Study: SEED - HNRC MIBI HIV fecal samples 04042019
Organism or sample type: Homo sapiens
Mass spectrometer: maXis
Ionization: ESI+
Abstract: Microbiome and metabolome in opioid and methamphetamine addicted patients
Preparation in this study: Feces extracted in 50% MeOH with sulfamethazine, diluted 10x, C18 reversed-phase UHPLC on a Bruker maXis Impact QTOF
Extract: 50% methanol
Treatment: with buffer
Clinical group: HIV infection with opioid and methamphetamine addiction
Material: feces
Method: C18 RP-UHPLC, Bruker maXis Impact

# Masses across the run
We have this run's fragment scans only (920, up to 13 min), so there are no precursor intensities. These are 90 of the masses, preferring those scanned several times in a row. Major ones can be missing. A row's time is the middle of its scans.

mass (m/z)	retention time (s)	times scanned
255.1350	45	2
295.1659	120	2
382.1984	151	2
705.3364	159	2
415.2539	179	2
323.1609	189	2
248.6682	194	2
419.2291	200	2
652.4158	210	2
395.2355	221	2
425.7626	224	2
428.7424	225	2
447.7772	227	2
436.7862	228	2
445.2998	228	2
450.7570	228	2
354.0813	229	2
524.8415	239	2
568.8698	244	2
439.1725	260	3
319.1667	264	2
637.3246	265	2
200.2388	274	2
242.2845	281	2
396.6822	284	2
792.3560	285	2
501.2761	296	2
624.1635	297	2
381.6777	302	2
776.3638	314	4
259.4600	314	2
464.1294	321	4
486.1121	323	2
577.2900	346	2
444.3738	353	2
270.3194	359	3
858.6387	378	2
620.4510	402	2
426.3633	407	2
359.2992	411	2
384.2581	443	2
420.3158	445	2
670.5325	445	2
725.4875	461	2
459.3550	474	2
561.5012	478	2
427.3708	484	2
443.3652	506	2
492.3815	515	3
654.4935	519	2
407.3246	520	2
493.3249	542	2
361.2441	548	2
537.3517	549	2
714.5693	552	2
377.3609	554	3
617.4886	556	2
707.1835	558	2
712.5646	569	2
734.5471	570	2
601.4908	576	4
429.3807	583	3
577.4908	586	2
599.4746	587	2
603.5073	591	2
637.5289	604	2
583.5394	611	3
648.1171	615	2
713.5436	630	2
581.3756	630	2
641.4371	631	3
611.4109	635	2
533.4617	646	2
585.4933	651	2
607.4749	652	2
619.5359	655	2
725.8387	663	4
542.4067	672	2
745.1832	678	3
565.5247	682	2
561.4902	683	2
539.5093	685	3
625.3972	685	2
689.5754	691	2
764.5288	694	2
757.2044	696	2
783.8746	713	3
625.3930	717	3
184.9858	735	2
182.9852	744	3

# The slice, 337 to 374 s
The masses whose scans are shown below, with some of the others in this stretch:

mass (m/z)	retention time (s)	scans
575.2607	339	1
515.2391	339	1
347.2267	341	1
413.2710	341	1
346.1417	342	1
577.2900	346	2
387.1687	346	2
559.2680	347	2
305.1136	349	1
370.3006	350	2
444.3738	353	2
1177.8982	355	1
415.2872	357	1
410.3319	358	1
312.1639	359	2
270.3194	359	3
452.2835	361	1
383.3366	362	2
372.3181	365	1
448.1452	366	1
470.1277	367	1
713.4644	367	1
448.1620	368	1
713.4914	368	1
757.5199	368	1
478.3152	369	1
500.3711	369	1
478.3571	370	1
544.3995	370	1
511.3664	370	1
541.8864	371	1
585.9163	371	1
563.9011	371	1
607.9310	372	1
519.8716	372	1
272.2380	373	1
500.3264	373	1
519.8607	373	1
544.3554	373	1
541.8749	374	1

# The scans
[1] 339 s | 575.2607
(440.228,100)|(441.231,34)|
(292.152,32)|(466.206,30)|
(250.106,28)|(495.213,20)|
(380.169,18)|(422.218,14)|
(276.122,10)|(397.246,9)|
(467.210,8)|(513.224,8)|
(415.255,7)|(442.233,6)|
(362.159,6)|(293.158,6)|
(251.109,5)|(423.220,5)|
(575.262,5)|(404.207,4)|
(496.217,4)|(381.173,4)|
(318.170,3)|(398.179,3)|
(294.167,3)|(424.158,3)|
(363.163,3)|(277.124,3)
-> Tentatively ortho-Hydroxyatorvastatin, CC(C)c1c(C(=O)Nc2ccccc2O)c(-c2ccccc2)c(-c2ccc(F)cc2)n1CCC(O)CC(O)CC(=O)O (C33H35FN2O6, [M+H]+). Class: Pyrroles.
Chance of each structure for C33H35FN2O6 [M+H]+:
- ortho-Hydroxyatorvastatin, CC(C)c1c(C(=O)Nc2ccccc2O)c(-c2ccccc2)c(-c2ccc(F)cc2)n1CCC(O)CC(O)CC(=O)O: 0.56
- para-Hydroxyatorvastatin, CC(C)c1c(C(=O)Nc2ccc(O)cc2)c(-c2ccccc2)c(-c2ccc(F)cc2)n1CCC(O)CC(O)CC(=O)O: 0.33
- CC(C)c1c(C(=O)Nc2cccc(O)c2)c(-c2ccccc2)c(-c2ccc(F)cc2)n1CCC(O)CC(O)CC(=O)O: 0.06
- not listed: 0.05
Peak assignments:
- 575.262: C33H36FN2O6+ precursor
- 513.224: C31H30FN2O4+ loss of C2H6O2
- 495.213: C31H28FN2O3+
- 415.255: C28H32FN2+ loss of C5H4O6
- 404.207: C22H30NO6+ loss of C11H6FN
- 292.152: C20H19FN+
- 276.122: C15H18NO4+

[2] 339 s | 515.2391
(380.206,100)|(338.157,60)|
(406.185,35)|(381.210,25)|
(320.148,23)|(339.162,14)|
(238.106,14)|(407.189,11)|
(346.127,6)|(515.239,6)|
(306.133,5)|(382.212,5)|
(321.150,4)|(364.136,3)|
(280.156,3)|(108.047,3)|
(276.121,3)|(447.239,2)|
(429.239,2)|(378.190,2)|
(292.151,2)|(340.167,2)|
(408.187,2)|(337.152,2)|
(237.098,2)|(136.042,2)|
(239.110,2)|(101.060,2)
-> C31H32FN2O4+; most likely C31H31FN2O4 as [M+H]+. No structure assigned.
Chance of each structure for C31H31FN2O4 [M+H]+:
- CC(C)c1c(C(=O)Nc2ccc(O)cc2)c(-c2ccccc2)c(-c2ccc(F)cc2)n1CCCCC(=O)O (in silico): 0.16
- not listed: 0.84
Peak assignments:
- 515.239: C31H32FN2O4+ precursor
- 380.206: C24H27FNO2+ loss of C7H5NO2
- 346.127: C22H17FNO2+ loss of C9H15NO2
- 320.148: C21H19FNO+ loss of C10H13NO3
- 238.106: C12H16NO4+

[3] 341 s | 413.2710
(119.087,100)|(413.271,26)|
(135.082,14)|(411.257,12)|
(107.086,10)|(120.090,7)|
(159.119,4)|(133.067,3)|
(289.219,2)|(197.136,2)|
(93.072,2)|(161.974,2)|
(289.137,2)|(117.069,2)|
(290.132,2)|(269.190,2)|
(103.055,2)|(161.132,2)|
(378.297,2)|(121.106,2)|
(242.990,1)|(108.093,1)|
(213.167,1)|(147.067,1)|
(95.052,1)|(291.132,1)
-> Tentatively 7alpha-hydroxy-3-oxo-5beta-cholan-24-oate, CC(CCC(=O)O)C1CCC2C3C(O)CC4CC(=O)CCC4(C)C3CCC12C or a related isomer (C24H38O4, [M+Na]+).
Chance of each structure for C24H38O4 [M+Na]+:
- 7alpha-hydroxy-3-oxo-5beta-cholan-24-oate, CC(CCC(=O)O)C1CCC2C3C(O)CC4CC(=O)CCC4(C)C3CCC12C: 0.26
- CC(CCC(=O)O)C1CCC2C3CC(=O)C4CC(O)CCC4(C)C3CCC12C: 0.17
- Apocholic acid, CC(CCC(=O)O)C1CCC2=C3CCC4CC(O)CCC4(C)C3CC(O)C21C: 0.13
- 3beta-Hydroxy-11-oxo-5beta-cholan-24-oic Acid, CC(CCC(=O)O)C1CCC2C3CCC4CC(O)CCC4(C)C3C(=O)CC12C: 0.07
- not listed: 0.37
Peak assignments:
- 413.271: C24H38NaO4+ precursor
- 135.082: C9H11O+
- 119.087: C9H11+
- 107.086: C8H11+

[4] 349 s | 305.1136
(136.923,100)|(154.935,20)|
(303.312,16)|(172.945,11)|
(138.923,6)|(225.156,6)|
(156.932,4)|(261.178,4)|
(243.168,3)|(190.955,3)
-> Best ion formula, uncertain: C18H18NaO3+. Another ion of the same compound would help confirm this. Some main peaks are unassigned, so the spectrum may be mixed.

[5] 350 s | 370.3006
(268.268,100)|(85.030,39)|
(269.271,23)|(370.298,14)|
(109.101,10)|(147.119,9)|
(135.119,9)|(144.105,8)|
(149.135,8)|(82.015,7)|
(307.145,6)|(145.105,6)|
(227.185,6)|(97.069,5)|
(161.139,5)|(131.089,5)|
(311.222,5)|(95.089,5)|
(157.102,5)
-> Small ions: 161.139 C6H17N4O+, 157.102 C12H13+, 147.119 C11H15+, 85.030 C4H5O2+.

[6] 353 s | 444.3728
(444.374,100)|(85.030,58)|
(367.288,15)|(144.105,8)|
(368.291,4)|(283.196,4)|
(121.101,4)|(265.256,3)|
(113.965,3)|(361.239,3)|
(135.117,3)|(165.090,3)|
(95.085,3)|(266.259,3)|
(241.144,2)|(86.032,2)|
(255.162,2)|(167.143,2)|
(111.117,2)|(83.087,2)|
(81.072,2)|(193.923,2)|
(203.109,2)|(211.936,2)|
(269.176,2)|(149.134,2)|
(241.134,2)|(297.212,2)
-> Small ions: 135.117 C10H15+, 121.101 C9H13+, 85.030 C4H5O2+.

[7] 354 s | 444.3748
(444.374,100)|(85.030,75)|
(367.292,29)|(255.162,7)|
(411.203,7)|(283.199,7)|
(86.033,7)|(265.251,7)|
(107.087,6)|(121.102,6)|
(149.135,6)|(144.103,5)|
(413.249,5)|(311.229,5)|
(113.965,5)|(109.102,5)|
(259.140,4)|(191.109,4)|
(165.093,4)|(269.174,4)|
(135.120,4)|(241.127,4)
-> Small ions: 121.102 C9H13+, 109.102 C8H13+, 107.087 C8H11+.

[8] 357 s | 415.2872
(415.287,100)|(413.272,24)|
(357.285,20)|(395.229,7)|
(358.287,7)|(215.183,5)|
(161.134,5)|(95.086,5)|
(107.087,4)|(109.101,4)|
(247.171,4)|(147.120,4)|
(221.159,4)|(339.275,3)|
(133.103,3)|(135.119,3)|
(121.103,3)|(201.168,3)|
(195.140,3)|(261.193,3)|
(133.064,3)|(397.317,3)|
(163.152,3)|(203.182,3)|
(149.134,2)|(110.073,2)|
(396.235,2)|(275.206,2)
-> Best ion formula, uncertain: C26H39O4+. Possibly formed in the source.

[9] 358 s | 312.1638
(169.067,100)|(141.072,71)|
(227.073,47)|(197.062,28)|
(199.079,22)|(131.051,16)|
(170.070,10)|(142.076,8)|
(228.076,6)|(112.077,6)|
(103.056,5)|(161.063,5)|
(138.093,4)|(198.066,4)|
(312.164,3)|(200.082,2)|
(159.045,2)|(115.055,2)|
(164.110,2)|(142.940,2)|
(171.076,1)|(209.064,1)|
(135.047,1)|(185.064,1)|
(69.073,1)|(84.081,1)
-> Best ion formula, uncertain: C16H26NO3S+.
Peak assignments:
- 312.164: C16H26NO3S+ precursor
- 227.073: C11H15O3S+ loss of C5H11N
- 199.079: C10H15O2S+ loss of C6H11NO
- 197.062: C10H13O2S+ loss of C6H13NO
- 169.067: C9H13OS+ loss of C7H13NO2
- 161.063: C7H13O2S+ loss of C9H13NO
- 141.072: C8H13S+ loss of C8H13NO3
- 112.077: C6H10NO+
- 103.056: C8H7+

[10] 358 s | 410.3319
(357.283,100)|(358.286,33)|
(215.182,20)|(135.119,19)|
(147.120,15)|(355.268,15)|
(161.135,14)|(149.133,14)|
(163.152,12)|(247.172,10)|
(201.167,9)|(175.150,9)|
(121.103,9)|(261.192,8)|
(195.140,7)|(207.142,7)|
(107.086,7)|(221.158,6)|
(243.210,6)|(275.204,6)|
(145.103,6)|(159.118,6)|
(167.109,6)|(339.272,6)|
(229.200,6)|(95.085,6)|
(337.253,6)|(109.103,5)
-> Small ions: 159.118 C12H15+, 149.133 C11H17+, 145.103 C11H13+, 109.103 C8H13+, 107.086 C8H11+.

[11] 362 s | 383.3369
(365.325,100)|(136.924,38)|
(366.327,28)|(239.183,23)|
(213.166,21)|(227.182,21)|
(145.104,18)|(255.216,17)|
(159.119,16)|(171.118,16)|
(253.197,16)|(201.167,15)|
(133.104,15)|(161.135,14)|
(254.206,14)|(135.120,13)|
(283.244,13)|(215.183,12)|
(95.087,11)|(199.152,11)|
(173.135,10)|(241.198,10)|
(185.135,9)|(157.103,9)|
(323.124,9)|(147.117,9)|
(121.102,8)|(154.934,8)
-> Neutral losses: H2O to 365.325. Small ions: 171.118 C13H15+, 147.117 C11H15+, 121.102 C9H13+, 95.087 C7H11+.

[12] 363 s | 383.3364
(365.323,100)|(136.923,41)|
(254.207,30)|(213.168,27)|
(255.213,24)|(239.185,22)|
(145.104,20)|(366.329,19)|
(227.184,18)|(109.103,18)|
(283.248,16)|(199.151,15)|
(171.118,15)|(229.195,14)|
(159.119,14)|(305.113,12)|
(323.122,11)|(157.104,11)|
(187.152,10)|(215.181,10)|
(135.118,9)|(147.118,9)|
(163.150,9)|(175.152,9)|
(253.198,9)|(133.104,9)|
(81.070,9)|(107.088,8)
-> Small ions: 171.118 C13H15+, 163.150 C12H19+, 147.118 C11H15+, 135.118 C10H15+, 109.103 C8H13+, 81.070 C6H9+.

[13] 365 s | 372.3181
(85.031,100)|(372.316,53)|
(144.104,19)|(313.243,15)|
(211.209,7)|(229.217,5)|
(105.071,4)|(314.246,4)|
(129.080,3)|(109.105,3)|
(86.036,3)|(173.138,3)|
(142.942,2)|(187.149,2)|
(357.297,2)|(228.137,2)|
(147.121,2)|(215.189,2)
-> Neutral losses: C3H9N to 313.243. Small ions: 144.104 C7H14NO2+.

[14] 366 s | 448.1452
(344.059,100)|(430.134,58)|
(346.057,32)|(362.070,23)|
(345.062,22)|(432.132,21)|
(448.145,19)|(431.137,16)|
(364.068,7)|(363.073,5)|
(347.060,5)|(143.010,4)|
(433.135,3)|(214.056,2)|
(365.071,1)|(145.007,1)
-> Neutral losses: H2O to 430.134. Formula candidates: C22H28NO5P2+ 0.86. The first would be C22H27NO5P2 as [M+H]+. If C22H28NO5P2+: fragment formulas: 430.134 C22H26NO4P2+, 362.070 C17H18NO4P2+, 344.059 C17H16NO3P2+.

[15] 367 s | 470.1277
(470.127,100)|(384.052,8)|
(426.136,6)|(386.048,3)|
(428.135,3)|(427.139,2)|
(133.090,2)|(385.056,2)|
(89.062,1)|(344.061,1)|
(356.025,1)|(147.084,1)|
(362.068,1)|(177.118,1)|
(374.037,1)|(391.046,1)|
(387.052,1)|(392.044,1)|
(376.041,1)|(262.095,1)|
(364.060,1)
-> Neutral losses: CO2 to 426.136. Formula candidates: C24H24NO7S+ 0.10.

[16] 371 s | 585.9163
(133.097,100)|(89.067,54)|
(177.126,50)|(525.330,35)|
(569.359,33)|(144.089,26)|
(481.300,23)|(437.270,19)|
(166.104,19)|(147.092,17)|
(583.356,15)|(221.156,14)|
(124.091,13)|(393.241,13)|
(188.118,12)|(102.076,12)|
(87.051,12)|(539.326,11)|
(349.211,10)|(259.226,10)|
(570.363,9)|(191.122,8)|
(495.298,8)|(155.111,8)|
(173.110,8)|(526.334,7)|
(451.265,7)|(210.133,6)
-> Small ions: 133.097 C5H13N2O2+.

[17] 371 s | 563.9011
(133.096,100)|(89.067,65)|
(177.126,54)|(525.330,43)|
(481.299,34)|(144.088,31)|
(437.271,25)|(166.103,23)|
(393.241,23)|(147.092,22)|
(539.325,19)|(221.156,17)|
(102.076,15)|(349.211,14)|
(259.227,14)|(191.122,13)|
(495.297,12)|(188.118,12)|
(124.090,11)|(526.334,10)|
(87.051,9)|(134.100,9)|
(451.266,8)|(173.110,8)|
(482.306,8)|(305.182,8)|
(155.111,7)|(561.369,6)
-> Small ions: 133.096 C5H13N2O2+.

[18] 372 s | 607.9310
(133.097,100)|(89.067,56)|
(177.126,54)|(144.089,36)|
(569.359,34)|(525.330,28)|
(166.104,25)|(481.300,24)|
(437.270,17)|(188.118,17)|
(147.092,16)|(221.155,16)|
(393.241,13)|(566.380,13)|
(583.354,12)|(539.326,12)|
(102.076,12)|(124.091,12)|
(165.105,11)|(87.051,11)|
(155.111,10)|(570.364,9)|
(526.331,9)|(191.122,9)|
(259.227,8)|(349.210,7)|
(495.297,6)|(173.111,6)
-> Small ions: 133.097 C5H13N2O2+.

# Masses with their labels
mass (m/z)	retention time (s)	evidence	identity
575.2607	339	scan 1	tentatively ortho-Hydroxyatorvastatin, C33H35FN2O6 [M+H]+
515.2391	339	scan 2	probably C31H31FN2O4 [M+H]+
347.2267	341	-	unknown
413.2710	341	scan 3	tentatively 7alpha-hydroxy-3-oxo-5beta-cholan-24-oate or an isomer, C24H38O4 [M+Na]+
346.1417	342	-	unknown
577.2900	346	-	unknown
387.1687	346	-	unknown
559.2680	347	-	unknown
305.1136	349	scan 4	tentatively C18H18NaO3+ (the spectrum may be mixed)
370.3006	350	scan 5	unknown
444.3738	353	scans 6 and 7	unknown
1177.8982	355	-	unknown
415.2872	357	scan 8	tentatively C26H39O4+
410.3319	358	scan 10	unknown
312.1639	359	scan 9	tentatively C16H26NO3S+
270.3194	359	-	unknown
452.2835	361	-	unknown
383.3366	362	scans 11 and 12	unknown
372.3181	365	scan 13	unknown
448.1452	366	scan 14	unknown
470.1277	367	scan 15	unknown
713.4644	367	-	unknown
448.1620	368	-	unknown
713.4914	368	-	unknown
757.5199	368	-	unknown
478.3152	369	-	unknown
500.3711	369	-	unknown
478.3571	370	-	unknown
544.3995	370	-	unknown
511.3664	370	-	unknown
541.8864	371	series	likely a PEG-type polymer or detergent, one of a series with steps of C2H4O
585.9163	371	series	likely a PEG-type polymer or detergent, one of a series with steps of C2H4O
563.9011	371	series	likely a PEG-type polymer or detergent, one of a series with steps of C2H4O
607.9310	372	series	likely a PEG-type polymer or detergent, one of a series with steps of C2H4O
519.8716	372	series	likely a PEG-type polymer or detergent, one of a series with steps of C2H4O
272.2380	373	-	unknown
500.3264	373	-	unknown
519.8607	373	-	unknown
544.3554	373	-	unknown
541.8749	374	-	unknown